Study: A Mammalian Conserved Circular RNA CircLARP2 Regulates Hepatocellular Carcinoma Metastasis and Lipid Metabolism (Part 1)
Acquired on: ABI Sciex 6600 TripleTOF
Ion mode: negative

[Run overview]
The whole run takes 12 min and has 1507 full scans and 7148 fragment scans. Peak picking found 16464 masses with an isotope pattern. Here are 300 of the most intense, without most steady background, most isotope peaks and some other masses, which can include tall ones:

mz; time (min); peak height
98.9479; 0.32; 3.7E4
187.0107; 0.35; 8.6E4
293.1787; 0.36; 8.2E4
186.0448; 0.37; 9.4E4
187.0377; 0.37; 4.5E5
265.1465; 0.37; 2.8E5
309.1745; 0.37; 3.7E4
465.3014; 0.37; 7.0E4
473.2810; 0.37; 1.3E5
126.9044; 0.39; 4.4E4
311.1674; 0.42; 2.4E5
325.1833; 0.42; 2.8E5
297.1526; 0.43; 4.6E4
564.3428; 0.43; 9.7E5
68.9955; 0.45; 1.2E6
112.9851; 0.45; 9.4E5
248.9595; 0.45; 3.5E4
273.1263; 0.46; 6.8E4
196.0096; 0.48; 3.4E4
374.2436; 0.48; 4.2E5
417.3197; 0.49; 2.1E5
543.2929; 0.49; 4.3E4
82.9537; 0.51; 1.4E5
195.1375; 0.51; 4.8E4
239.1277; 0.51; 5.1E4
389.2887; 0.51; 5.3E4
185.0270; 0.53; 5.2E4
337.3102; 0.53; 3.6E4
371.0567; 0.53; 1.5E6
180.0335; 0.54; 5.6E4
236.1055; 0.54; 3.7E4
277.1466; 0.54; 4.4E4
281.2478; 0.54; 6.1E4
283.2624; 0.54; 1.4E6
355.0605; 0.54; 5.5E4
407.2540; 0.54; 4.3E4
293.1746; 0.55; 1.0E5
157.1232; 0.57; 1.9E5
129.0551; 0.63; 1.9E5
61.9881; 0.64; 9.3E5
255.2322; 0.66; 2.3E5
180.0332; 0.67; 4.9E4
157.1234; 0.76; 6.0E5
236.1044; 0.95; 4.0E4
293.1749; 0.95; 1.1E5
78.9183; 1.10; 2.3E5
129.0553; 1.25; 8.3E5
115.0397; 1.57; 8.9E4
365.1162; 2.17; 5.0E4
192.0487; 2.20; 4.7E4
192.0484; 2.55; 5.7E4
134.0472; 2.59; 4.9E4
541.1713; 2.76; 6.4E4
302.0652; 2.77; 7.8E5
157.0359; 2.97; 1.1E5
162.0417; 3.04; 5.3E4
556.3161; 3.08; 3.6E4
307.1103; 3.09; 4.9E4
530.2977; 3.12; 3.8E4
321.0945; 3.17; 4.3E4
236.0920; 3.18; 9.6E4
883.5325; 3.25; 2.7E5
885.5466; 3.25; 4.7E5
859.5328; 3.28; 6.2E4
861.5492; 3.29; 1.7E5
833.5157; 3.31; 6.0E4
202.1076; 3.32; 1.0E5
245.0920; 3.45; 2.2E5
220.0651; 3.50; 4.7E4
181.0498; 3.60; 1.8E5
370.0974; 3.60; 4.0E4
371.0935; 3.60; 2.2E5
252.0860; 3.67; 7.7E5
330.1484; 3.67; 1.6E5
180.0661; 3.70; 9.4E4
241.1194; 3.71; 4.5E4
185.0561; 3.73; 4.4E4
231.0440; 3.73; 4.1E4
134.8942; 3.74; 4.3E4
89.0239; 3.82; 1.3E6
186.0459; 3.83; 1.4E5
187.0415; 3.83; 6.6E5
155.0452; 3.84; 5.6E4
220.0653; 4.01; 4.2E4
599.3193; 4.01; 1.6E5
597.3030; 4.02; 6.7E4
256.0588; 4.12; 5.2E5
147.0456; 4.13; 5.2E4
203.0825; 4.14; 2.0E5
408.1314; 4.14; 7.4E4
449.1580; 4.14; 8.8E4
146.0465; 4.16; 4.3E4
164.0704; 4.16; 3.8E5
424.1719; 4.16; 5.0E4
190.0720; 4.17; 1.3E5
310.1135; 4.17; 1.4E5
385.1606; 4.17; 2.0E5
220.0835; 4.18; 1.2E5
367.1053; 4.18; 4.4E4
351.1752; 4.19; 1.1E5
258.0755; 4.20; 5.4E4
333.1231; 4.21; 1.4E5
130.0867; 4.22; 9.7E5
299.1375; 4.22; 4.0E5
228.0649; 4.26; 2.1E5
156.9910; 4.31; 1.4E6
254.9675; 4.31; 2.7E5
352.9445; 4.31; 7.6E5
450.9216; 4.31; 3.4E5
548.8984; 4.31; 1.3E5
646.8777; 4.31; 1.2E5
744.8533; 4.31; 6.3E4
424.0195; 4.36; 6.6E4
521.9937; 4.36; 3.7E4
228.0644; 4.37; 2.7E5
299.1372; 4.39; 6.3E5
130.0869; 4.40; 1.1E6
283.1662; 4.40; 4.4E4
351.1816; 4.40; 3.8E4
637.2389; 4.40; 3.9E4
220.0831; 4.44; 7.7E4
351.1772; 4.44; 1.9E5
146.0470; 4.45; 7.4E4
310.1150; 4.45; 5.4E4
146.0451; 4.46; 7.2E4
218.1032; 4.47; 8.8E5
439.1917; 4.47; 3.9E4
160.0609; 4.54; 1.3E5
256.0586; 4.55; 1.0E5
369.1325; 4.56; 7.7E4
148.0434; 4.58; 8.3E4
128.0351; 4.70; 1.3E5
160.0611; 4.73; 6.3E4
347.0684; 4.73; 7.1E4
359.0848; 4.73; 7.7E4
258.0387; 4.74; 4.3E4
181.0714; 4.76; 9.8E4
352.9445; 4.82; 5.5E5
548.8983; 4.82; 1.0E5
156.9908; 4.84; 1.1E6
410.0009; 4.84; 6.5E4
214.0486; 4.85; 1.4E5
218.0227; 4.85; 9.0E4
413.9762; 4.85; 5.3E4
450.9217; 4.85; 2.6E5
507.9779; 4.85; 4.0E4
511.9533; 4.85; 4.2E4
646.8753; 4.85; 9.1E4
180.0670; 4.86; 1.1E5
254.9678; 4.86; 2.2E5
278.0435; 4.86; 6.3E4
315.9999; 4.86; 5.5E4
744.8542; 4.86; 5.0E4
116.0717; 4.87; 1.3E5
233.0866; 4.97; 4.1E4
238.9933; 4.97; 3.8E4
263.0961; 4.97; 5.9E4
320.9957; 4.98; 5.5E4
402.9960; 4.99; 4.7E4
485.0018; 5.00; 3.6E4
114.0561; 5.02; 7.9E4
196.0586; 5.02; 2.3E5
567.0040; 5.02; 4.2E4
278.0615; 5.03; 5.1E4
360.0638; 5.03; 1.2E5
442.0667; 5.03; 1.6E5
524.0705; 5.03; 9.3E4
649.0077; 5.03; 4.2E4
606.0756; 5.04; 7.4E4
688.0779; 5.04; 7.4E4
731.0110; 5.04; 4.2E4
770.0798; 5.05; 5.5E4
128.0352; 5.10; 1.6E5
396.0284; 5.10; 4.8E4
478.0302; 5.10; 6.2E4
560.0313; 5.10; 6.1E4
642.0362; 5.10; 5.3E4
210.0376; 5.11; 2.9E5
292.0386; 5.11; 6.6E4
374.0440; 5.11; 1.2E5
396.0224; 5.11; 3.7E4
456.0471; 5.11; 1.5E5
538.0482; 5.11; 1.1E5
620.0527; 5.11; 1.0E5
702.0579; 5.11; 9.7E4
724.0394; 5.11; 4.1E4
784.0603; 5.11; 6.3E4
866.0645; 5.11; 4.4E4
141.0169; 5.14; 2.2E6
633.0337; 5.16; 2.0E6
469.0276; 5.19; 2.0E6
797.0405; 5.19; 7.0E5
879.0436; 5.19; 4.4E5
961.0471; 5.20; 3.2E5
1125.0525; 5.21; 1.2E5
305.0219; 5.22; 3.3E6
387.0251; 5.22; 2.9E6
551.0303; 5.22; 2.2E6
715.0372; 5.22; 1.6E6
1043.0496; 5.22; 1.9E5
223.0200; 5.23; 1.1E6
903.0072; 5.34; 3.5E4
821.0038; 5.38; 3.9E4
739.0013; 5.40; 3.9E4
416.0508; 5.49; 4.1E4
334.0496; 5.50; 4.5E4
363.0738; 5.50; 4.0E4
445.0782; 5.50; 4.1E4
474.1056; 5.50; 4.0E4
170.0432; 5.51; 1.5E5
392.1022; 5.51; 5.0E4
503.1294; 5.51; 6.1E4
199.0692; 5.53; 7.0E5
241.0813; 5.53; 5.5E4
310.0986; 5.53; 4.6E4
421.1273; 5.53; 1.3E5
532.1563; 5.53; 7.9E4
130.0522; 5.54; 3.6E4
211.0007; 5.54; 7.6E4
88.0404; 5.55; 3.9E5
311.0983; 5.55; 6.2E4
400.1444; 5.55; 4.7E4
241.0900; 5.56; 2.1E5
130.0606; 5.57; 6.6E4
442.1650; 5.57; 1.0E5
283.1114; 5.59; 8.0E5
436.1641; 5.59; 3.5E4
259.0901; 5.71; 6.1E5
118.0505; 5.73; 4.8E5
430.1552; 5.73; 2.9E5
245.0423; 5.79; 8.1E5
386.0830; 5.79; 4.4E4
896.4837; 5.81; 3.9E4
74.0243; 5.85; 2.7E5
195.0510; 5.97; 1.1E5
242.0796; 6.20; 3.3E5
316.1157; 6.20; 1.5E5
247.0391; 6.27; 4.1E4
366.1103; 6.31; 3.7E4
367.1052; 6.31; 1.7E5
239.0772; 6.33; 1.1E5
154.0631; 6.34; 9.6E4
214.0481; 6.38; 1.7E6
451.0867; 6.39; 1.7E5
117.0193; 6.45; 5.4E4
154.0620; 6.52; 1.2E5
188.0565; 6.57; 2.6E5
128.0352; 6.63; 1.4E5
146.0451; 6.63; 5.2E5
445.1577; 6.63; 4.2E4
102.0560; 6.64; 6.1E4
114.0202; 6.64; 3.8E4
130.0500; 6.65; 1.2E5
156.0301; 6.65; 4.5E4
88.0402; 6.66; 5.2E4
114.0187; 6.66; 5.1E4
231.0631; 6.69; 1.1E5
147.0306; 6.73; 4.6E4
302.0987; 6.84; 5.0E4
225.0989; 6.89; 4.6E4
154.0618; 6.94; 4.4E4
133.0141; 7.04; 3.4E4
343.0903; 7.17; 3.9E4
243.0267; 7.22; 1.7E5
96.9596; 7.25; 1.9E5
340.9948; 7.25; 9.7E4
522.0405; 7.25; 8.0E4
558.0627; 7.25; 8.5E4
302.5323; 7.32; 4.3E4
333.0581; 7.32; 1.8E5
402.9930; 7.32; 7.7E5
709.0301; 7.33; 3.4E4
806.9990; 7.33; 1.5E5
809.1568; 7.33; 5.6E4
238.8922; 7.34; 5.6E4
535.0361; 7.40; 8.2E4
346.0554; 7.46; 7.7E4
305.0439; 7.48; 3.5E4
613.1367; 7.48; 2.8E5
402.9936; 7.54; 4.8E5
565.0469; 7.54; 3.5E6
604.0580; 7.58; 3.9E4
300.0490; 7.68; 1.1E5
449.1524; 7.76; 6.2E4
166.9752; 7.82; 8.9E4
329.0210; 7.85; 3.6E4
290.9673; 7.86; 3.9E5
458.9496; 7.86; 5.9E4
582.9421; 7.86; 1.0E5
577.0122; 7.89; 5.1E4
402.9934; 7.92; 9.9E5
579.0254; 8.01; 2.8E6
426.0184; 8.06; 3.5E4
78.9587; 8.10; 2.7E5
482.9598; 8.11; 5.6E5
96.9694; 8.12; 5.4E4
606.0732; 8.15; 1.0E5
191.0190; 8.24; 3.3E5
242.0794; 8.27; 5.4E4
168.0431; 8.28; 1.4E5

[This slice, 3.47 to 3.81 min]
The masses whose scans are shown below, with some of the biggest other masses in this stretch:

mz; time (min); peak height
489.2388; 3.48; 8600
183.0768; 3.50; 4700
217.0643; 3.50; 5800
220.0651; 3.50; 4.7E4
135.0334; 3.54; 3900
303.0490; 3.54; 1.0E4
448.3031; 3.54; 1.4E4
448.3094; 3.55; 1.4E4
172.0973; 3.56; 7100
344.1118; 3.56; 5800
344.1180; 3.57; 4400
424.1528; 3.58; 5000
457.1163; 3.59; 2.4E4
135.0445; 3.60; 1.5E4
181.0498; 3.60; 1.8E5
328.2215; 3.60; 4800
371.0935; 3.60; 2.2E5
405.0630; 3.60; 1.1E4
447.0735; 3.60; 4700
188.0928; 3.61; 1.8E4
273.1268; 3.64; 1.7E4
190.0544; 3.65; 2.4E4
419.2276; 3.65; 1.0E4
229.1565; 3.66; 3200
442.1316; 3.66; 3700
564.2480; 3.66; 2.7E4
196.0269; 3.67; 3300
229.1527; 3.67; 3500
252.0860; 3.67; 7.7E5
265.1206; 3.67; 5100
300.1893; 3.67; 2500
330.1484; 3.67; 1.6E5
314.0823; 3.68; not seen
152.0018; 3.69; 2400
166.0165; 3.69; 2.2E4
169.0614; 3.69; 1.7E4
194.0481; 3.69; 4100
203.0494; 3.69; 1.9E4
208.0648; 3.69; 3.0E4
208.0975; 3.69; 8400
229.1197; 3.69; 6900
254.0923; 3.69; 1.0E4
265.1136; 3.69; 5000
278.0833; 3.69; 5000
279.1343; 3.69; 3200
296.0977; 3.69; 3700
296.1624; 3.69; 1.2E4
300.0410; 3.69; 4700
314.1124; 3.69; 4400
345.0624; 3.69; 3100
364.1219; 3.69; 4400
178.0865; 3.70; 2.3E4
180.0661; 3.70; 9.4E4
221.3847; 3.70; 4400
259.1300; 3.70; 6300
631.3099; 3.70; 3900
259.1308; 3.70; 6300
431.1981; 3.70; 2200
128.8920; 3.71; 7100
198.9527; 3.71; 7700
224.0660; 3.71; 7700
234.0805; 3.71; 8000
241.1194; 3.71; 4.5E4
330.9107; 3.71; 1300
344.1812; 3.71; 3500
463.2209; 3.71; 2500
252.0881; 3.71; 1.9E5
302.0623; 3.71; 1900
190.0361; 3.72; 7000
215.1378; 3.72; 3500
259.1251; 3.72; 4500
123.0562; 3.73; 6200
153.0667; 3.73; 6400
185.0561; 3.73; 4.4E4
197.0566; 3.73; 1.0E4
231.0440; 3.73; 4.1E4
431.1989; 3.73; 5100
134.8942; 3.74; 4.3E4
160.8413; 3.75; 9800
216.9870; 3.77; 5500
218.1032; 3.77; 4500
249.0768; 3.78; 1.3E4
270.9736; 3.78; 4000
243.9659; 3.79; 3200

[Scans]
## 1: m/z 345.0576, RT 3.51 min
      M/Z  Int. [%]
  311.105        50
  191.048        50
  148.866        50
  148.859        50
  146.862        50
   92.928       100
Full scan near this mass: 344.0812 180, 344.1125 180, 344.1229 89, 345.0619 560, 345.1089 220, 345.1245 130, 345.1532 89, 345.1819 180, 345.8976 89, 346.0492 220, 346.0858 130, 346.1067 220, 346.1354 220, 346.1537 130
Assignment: Likely inorganic or metal-containing ion. Confidence 0.65.

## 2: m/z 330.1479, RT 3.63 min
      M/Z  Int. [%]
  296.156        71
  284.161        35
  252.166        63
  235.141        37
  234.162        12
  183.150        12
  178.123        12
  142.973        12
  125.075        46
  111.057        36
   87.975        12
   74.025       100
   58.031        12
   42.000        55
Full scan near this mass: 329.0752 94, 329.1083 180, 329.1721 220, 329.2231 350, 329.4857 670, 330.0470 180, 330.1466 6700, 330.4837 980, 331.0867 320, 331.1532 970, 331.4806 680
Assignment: Ion C14H24N3O4S-, likely [M-H]- of C14H25N3O4S; structure open. Confidence 0.76.
Assigned peaks: 284.161 C13H22N3O4- loss of CH2S; 183.150 C10H19N2O-; 178.123 C11H16NO-; 111.057 C5H7N2O-; 74.025 C2H4NO2-; 58.031 C2H4NO-; 42.000 CNO-

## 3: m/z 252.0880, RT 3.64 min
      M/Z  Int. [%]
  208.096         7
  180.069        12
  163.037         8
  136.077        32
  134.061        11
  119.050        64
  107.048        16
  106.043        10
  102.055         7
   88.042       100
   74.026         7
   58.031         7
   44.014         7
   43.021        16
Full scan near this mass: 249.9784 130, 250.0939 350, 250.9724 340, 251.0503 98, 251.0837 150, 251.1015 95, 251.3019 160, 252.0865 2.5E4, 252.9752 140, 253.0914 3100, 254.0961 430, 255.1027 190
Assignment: [M-H]- of C12H15NO5. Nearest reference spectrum N-Lactoyl-tyrosine (N-Lac-Tyr), CC(O)C(O)=NC(Cc1ccc(O)cc1)C(=O)O; the fit is partial, so an isomer is as likely.
Assigned peaks: 208.096 C11H14NO3- loss of CO2; 136.077 C8H10NO-; 134.061 C8H8NO-; 119.050 C8H7O-; 107.048 C7H7O-; 102.055 C4H8NO2-; 88.042 C3H6NO2-; 74.026 C2H4NO2-; 58.031 C2H4NO-

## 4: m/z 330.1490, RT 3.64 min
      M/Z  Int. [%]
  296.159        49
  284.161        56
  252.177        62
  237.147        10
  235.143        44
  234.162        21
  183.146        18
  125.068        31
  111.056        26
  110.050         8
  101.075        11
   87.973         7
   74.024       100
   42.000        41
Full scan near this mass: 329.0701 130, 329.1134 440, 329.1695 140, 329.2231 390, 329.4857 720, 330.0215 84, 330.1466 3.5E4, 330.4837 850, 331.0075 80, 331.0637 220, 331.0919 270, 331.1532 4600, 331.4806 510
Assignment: Ion C14H24N3O4S-, likely [M-H]- of C14H25N3O4S; structure open. Confidence 0.76.
Assigned peaks: 296.159 C14H22N3O4- loss of H2S; 284.161 C13H22N3O4- loss of CH2S; 235.143 C13H19N2O2- loss of CH5NO2S; 111.056 C5H7N2O-; 74.024 C2H4NO2-; 42.000 CNO-

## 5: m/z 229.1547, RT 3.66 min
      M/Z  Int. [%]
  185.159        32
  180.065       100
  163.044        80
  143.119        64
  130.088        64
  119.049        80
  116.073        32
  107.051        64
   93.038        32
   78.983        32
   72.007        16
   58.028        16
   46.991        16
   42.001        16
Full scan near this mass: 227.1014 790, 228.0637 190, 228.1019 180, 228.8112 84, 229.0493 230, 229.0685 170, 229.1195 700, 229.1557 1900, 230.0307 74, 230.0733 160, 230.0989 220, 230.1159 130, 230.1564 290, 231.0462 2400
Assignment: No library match. No formula scored well. By mass alone: 116.073 C5H10NO2-, 58.028 C2H4NO-.

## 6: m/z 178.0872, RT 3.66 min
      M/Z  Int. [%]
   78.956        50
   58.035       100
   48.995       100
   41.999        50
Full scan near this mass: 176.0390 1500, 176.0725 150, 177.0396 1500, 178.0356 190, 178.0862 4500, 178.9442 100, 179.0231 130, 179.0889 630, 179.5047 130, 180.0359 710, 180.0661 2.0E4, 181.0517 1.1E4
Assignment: Best ion formula, uncertain: C10H12NO2-. Some main peaks are unassigned, so the spectrum may be mixed.

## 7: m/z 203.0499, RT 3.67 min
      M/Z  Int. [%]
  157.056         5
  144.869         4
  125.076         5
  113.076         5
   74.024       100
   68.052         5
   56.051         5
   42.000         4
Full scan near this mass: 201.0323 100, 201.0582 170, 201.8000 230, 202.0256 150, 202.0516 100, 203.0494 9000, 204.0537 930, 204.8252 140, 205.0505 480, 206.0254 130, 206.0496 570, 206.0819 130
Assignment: Ion C7H11N2O3S-, likely [M-H]- of C7H12N2O3S; structure open. Confidence 0.99. Likely class: Carboxylic acids and derivatives.
Assigned peaks: 74.024 C2H4NO2-; 56.051 C3H6N-
Possible structures for C7H12N2O3S [M-H]- (probability): 0.13 O=C(O)CNC(=O)C1CCSCN1 (in silico); 0.06 2-[(2-methyl-1,3-thiazolidine-4-carbonyl)amino]acetic acid, CC1NC(C(=O)NCC(=O)O)CS1; 0.81 not listed

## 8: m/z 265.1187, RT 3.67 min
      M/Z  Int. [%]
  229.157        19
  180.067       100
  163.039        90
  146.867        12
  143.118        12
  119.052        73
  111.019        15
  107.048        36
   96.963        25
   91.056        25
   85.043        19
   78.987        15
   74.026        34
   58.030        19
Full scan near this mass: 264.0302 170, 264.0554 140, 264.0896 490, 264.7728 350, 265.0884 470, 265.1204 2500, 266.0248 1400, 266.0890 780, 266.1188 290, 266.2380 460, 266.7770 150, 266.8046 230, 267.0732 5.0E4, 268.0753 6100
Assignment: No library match. Candidate ion formulas, none certain: C13H17N2O4- 0.63. If right, neutral C13H18N2O4, [M-H]-. Under C13H17N2O4-: assigned ions: 180.067 C9H10NO3-, 163.039 C9H7O3-, 119.052 C8H7O-, 111.019 C4H3N2O2-, 107.048 C7H7O-, 91.056 C7H7-, 74.026 C2H4NO2-, 58.030 C2H4NO-.

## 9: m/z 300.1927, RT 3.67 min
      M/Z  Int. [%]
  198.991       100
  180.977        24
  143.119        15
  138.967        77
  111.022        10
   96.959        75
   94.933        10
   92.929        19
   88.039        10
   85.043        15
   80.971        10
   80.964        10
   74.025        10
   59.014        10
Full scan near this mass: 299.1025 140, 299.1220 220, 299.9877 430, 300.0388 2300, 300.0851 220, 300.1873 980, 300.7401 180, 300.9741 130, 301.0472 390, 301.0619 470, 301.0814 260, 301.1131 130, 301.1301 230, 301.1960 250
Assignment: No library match. No formula scored well. By mass alone: 88.039 C3H6NO2-, 74.025 C2H4NO2-, 59.014 C2H3O2-.

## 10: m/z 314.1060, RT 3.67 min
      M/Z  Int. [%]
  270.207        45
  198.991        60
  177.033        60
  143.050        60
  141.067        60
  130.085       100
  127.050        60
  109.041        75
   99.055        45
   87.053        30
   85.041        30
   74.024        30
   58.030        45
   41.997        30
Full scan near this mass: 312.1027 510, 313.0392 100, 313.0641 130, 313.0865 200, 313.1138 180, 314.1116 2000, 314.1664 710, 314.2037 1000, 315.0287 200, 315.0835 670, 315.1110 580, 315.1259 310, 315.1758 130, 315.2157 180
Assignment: Best ion formula, uncertain: C17H16NO5-. A better scan would help confirm this.

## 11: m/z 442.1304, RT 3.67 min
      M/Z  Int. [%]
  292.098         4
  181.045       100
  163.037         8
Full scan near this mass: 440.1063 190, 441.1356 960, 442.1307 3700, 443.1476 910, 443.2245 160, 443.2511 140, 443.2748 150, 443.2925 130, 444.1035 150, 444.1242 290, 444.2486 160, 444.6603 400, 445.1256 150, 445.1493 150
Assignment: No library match. Candidate ion formulas, none certain: C18H24N3O8S- 0.15.

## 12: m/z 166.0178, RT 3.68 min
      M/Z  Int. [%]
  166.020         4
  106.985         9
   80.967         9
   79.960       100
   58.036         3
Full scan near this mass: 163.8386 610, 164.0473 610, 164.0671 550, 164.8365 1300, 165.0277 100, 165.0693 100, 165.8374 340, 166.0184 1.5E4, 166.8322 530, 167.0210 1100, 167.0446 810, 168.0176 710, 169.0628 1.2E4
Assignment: Likely inorganic or metal-containing ion. Confidence 0.80.

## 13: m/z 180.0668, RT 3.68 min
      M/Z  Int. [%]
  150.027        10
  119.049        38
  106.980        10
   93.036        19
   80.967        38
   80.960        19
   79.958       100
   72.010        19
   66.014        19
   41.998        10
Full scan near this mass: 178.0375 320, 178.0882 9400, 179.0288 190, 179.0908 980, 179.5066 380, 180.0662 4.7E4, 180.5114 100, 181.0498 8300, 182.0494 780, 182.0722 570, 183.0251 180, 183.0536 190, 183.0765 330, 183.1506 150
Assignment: The ion is C9H10NO3-. May be an in-source fragment. Some main peaks are unassigned, so the spectrum may be mixed.

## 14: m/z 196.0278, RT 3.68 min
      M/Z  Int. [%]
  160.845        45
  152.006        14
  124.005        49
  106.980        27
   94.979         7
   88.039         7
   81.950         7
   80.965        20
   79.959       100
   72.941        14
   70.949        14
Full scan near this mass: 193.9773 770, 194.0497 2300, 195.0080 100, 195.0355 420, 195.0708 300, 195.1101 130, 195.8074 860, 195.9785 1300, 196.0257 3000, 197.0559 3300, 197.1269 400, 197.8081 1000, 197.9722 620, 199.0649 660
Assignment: Ion C5H10NO5S-, likely [M-H]- of C5H11NO5S; structure open. Some main peaks are unassigned, so the spectrum may be mixed.

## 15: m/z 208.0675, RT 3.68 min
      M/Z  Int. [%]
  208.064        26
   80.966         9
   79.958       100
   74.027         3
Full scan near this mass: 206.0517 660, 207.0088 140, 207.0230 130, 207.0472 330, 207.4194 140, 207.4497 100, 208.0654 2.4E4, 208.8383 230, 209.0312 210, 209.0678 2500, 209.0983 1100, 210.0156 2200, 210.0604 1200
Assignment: Tentatively 3[N-Morpholino]propane sulfonic acid, O=S(=O)(O)CCCN1CCOCC1 or a related isomer (C7H15NO4S, [M-H]-). Confidence 0.67.
Assigned peaks: 208.064 precursor; 80.966 HO3S-
Possible structures for C7H15NO4S [M-H]- (probability): 0.34 3[N-Morpholino]propane sulfonic acid, O=S(=O)(O)CCCN1CCOCC1; 0.66 not listed

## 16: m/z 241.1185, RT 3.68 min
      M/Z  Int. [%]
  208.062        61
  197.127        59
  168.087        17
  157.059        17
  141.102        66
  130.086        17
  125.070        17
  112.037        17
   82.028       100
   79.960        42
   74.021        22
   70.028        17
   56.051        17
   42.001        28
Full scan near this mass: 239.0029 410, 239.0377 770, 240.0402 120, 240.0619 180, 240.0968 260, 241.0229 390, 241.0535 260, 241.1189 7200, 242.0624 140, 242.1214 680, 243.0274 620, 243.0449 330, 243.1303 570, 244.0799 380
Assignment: The ion is C11H17N2O4-.

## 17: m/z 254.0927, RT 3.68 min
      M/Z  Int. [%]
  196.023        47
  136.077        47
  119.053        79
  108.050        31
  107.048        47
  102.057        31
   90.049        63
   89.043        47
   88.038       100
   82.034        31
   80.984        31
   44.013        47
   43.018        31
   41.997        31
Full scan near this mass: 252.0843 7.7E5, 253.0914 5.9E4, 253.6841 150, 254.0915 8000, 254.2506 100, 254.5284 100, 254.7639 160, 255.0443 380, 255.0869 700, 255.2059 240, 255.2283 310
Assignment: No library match. No formula scored well. By mass alone: 102.057 C4H8NO2-, 43.018 C2H3O-.

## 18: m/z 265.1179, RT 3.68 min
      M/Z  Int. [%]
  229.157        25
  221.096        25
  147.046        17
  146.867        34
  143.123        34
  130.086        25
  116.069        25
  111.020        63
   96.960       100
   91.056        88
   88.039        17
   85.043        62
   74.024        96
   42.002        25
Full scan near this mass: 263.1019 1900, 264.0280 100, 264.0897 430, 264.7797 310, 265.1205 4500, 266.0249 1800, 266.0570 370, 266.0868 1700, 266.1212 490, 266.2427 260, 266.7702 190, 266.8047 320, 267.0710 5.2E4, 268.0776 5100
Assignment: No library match. No formula scored well. By mass alone: 88.039 C3H6NO2-, 74.024 C2H4NO2-.

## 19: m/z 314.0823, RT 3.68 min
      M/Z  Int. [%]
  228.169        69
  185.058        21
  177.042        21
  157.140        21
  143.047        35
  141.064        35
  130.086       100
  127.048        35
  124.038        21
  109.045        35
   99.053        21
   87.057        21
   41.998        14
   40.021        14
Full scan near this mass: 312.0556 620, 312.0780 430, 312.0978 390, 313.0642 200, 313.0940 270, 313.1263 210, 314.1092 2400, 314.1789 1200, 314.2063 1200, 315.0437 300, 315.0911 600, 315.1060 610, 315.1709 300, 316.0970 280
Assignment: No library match. No formula scored well. By mass alone: 87.057 C3H7N2O-.

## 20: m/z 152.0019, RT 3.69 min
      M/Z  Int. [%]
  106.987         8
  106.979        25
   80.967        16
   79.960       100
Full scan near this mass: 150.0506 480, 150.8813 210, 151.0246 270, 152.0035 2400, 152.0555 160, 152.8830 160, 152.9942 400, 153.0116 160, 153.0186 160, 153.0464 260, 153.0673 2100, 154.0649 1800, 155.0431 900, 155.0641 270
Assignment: Best ion formula, uncertain: C3H6NO4S-. A better scan would help confirm this. Some main peaks are unassigned, so the spectrum may be mixed.

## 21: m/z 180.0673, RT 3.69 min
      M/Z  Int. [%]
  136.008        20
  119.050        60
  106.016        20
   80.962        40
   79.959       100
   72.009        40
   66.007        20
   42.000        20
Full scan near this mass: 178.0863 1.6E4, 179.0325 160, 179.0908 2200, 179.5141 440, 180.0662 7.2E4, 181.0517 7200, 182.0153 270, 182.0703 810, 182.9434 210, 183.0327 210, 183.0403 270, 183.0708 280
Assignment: The ion is C9H10NO3-. May be an in-source fragment. Some main peaks are unassigned, so the spectrum may be mixed.

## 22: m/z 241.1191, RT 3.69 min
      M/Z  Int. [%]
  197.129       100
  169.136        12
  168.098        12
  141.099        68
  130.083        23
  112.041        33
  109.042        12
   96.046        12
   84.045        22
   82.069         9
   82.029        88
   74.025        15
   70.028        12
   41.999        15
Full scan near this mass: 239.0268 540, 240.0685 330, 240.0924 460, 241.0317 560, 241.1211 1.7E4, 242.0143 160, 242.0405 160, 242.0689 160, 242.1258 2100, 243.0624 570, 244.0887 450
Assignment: The ion is C11H17N2O4-. Confidence 1.00.
Assigned peaks: 197.129 C10H17N2O2- loss of CO2; 169.136 C9H17N2O- loss of C2O3; 112.041 C5H6NO2-; 109.042 C5H5N2O-; 96.046 C5H6NO-; 84.045 C4H6NO-; 82.029 C4H4NO-; 74.025 C2H4NO2-; 41.999 CNO-

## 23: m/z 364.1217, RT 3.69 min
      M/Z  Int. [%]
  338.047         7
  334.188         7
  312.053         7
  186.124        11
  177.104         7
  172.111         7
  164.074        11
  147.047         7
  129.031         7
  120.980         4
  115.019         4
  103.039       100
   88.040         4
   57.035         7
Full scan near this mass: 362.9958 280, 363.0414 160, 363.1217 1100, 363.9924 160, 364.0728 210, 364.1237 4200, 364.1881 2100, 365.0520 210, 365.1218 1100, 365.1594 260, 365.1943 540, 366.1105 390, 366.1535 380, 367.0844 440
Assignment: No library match. No formula scored well. By mass alone: 103.039 C4H7O3-, 57.035 C3H5O-.

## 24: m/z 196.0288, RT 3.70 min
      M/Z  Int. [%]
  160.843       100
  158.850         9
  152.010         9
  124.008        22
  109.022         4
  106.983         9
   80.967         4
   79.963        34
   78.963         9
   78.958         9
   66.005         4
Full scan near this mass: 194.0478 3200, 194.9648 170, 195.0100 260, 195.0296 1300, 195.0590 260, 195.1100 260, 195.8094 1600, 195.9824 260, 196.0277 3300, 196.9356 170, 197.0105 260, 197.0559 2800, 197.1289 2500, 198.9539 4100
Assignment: The ion is C5H10NO5S-. A better scan would help confirm this. Some main peaks are unassigned, so the spectrum may be mixed.

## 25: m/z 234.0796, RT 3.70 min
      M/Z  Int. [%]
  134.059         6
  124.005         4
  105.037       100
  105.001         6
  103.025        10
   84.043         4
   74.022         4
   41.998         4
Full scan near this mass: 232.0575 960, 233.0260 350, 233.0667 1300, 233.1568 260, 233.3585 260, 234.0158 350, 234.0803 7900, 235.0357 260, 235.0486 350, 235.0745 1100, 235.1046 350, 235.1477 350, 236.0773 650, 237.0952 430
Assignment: Ion C9H16NO4S-, likely [M-H]- of C9H17NO4S; structure open. Confidence 0.93. Likely class: Carboxylic acids and derivatives. A better scan would help confirm this.
Assigned peaks: 105.037 C4H9OS-; 105.001 C3H5O2S-
Possible structures for C9H17NO4S [M-H]- (probability): 0.13 2-acetamido-3-(4-hydroxybutan-2-ylsulfanyl)propanoic acid, CC(=O)NC(CSC(C)CCO)C(=O)O; 0.07 2-acetamido-3-(3-hydroxybutylsulfanyl)propanoic acid, CC(=O)NC(CSCCC(C)O)C(=O)O; 0.80 not listed

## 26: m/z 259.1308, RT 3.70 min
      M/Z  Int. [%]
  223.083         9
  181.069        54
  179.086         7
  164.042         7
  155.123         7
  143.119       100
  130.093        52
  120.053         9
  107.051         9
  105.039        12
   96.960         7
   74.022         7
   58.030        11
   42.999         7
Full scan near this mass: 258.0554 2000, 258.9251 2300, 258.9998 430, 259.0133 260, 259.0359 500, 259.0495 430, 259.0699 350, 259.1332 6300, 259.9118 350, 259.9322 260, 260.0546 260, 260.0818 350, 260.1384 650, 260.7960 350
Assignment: Best ion formula, uncertain: C11H19N2O5-. This ion alone may not settle the call. Some main peaks are unassigned, so the spectrum may be mixed.

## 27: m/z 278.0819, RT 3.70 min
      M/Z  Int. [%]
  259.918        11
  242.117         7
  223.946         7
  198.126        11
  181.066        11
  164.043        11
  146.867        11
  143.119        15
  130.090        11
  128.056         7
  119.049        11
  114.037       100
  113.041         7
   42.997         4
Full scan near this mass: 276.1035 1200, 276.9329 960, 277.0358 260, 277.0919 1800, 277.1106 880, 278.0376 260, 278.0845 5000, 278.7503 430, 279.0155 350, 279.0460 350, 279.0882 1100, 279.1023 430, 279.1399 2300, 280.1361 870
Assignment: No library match. Candidate ion formulas, none certain: C9H16N3O5S- 0.14. Mass differences fit SO3 to 198.126.

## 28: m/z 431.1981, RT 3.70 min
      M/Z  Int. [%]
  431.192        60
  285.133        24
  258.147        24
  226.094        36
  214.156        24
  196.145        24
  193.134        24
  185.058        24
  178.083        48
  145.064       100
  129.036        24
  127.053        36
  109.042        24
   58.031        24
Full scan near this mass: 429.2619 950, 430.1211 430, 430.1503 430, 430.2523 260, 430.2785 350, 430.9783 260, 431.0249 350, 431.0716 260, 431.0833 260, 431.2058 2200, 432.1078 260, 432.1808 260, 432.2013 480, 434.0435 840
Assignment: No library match. No formula scored well. By mass alone: 58.031 C2H4NO-.

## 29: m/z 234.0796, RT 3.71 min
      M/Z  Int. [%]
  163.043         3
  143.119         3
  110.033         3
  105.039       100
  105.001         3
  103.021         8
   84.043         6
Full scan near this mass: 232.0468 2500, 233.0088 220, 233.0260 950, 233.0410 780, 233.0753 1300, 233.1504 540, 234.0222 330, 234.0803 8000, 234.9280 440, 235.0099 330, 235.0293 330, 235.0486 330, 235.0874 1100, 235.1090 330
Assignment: Ion C9H16NO4S-, likely [M-H]- of C9H17NO4S; structure open. Confidence 0.98.
Assigned peaks: 105.039 C4H9OS-; 103.021 C4H7OS-
Possible structures for C9H17NO4S [M-H]- (probability): 0.15 2-acetamido-3-(4-hydroxybutan-2-ylsulfanyl)propanoic acid, CC(=O)NC(CSC(C)CCO)C(=O)O; 0.08 2-acetamido-3-(3-hydroxybutylsulfanyl)propanoic acid, CC(=O)NC(CSCCC(C)O)C(=O)O; 0.77 not listed

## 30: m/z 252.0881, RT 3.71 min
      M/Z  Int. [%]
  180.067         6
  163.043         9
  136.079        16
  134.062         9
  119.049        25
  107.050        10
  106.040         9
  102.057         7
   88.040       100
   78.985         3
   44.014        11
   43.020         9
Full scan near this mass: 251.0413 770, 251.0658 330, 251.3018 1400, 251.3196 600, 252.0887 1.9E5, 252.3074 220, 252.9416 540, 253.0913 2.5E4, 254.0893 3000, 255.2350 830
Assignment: Tentative: N-Lactoyl-tyrosine (N-Lac-Tyr) (C12H15NO5, [M-H]-), CC(O)C(O)=NC(Cc1ccc(O)cc1)C(=O)O, or a close isomer. (Organic acids and derivatives / Carboxylic acids and derivatives).
Assigned peaks: 180.067 C9H10NO3- loss of C3H4O2; 134.062 C8H8NO-; 119.049 C8H7O-; 107.050 C7H7O-; 102.057 C4H8NO2-; 88.040 C3H6NO2-

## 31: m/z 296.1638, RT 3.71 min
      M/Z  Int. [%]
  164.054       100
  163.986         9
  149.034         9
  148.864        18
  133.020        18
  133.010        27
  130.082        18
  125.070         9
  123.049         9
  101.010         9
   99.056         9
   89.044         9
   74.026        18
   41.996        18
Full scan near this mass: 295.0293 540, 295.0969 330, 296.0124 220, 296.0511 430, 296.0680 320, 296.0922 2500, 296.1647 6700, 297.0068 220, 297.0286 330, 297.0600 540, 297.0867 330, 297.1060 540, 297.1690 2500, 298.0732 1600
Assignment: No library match. No formula scored well. By mass alone: 74.026 C2H4NO2-.

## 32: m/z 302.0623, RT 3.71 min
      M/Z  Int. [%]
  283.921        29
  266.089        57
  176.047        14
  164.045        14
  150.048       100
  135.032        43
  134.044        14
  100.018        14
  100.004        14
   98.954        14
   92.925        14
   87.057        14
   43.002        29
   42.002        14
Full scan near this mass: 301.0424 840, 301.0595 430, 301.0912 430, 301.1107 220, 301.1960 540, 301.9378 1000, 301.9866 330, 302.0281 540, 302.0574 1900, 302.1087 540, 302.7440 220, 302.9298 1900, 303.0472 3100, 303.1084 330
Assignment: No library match. No formula scored well. By mass alone: 100.004 C3H2NO3-, 87.057 C3H7N2O-.

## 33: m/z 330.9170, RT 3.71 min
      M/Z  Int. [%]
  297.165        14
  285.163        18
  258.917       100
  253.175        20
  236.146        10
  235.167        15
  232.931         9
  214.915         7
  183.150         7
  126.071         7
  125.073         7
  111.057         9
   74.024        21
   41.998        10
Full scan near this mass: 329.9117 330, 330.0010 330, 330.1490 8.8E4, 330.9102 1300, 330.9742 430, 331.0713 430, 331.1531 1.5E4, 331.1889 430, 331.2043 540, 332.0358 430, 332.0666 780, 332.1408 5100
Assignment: Likely inorganic or metal-containing ion. A better scan would help confirm this. Confidence 0.74.

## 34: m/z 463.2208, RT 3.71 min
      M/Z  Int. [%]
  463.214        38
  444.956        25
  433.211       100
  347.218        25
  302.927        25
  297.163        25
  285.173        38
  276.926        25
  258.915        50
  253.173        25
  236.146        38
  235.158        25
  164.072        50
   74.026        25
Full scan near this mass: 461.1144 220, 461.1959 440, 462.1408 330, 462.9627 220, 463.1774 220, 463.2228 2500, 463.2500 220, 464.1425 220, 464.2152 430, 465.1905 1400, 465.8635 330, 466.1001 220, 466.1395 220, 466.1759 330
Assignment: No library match. No formula scored well. Mass differences fit CH2O to 433.211. By mass alone: 74.026 C2H4NO2-.

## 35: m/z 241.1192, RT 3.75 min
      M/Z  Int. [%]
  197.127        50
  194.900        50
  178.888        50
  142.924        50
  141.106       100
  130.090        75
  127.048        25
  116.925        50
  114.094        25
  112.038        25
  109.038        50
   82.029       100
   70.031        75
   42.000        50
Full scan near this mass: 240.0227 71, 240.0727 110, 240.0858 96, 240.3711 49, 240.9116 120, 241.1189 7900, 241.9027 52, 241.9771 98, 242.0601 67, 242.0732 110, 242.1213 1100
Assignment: The ion is C11H17N2O4-. A better scan would help confirm this. Some main peaks are unassigned, so the spectrum may be mixed.

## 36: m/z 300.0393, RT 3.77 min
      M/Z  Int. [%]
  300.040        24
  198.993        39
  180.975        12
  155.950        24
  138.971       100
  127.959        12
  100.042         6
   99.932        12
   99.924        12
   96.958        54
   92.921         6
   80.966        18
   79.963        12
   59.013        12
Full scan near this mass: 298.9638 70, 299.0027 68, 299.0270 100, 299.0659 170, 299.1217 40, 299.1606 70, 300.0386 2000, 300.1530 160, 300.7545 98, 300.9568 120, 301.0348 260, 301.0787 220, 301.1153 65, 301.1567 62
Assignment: [M-H]- of C8H15NO9S; best candidate, uncertain: N-Acetylglucosamine 6-sulfate, CC(=O)NC1C(O)OC(COS(=O)(=O)O)C(O)C1O. Confidence 0.68. Likely class: Organooxygen compounds.
Assigned peaks: 300.040 precursor; 198.993 C4H7O7S-; 138.971 C2H3O5S-; 100.042 C4H6NO2-; 96.958 HO4S-; 80.966 HO3S-; 59.013 C2H3O2-
Possible structures for C8H15NO9S [M-H]- (probability): 0.68 N-Acetylglucosamine 6-sulfate, CC(=O)NC1C(O)OC(COS(=O)(=O)O)C(O)C1O; 0.03 N-Acetylgalactosamine 6-sulfate, CC(=O)NC(C=O)C(O)C(O)C(O)COS(=O)(=O)O; 0.29 not listed

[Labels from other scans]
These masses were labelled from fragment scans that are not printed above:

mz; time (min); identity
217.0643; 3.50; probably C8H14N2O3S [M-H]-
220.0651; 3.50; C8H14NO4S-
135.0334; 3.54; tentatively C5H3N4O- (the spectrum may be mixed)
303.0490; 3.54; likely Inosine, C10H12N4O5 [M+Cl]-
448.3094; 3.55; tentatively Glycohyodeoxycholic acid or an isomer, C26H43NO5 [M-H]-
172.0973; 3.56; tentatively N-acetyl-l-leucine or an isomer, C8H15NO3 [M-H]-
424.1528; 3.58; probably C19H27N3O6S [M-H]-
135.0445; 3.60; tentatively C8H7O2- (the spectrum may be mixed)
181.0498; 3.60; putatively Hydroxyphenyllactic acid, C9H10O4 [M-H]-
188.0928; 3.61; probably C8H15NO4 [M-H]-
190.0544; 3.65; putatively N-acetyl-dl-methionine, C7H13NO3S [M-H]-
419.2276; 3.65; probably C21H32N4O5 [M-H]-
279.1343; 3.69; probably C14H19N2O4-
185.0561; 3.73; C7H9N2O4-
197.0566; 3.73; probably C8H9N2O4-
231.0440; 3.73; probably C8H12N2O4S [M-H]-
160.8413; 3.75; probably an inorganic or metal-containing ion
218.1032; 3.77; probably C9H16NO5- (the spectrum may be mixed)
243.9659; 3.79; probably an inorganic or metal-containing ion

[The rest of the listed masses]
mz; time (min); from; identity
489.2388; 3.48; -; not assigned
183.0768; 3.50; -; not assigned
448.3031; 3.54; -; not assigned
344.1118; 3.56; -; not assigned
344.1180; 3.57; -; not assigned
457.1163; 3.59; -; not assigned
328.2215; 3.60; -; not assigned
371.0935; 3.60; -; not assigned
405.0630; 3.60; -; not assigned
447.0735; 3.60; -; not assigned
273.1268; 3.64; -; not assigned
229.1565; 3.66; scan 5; not assigned
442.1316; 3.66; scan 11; not assigned
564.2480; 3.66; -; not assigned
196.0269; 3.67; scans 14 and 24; probably C5H11NO5S [M-H]- (the spectrum may be mixed)
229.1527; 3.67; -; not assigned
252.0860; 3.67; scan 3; tentatively N-Lactoyl-tyrosine (N-Lac-Tyr) or an isomer, C12H15NO5 [M-H]-
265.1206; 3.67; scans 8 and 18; not assigned
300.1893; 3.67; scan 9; not assigned
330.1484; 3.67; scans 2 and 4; probably C14H25N3O4S [M-H]-
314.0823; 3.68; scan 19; not assigned
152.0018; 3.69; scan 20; tentatively C3H6NO4S- (the spectrum may be mixed)
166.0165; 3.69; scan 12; probably an inorganic or metal-containing ion
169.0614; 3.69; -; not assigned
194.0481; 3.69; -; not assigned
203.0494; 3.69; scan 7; probably C7H12N2O3S [M-H]-
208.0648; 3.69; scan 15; tentatively 3[N-Morpholino]propane sulfonic acid or an isomer, C7H15NO4S [M-H]-, usually a lab contaminant
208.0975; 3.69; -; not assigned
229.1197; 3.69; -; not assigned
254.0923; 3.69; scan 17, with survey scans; probably an isotope peak of 252.0860
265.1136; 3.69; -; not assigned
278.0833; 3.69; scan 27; not assigned
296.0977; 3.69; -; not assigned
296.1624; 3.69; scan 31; not assigned
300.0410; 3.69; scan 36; tentatively N-Acetylglucosamine 6-sulfate, C8H15NO9S [M-H]-
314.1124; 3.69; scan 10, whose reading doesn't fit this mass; not assigned
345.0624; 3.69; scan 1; probably an inorganic or metal-containing ion
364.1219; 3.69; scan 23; not assigned
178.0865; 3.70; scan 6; tentatively C10H12NO2- (the spectrum may be mixed)
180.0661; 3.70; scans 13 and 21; probably C9H10NO3- (the spectrum may be mixed)
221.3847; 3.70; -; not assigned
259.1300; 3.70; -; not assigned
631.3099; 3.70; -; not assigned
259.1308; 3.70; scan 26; tentatively C11H19N2O5- (the spectrum may be mixed)
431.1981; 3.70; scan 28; not assigned
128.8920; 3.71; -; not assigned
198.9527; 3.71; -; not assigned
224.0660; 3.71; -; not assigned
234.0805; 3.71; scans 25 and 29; probably C9H17NO4S [M-H]-
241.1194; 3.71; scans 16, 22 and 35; probably C11H17N2O4-
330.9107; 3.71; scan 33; probably an inorganic or metal-containing ion
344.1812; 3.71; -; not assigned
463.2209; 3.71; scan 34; not assigned
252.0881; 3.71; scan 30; tentatively N-Lactoyl-tyrosine (N-Lac-Tyr) or an isomer, C12H15NO5 [M-H]-
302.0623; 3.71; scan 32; not assigned
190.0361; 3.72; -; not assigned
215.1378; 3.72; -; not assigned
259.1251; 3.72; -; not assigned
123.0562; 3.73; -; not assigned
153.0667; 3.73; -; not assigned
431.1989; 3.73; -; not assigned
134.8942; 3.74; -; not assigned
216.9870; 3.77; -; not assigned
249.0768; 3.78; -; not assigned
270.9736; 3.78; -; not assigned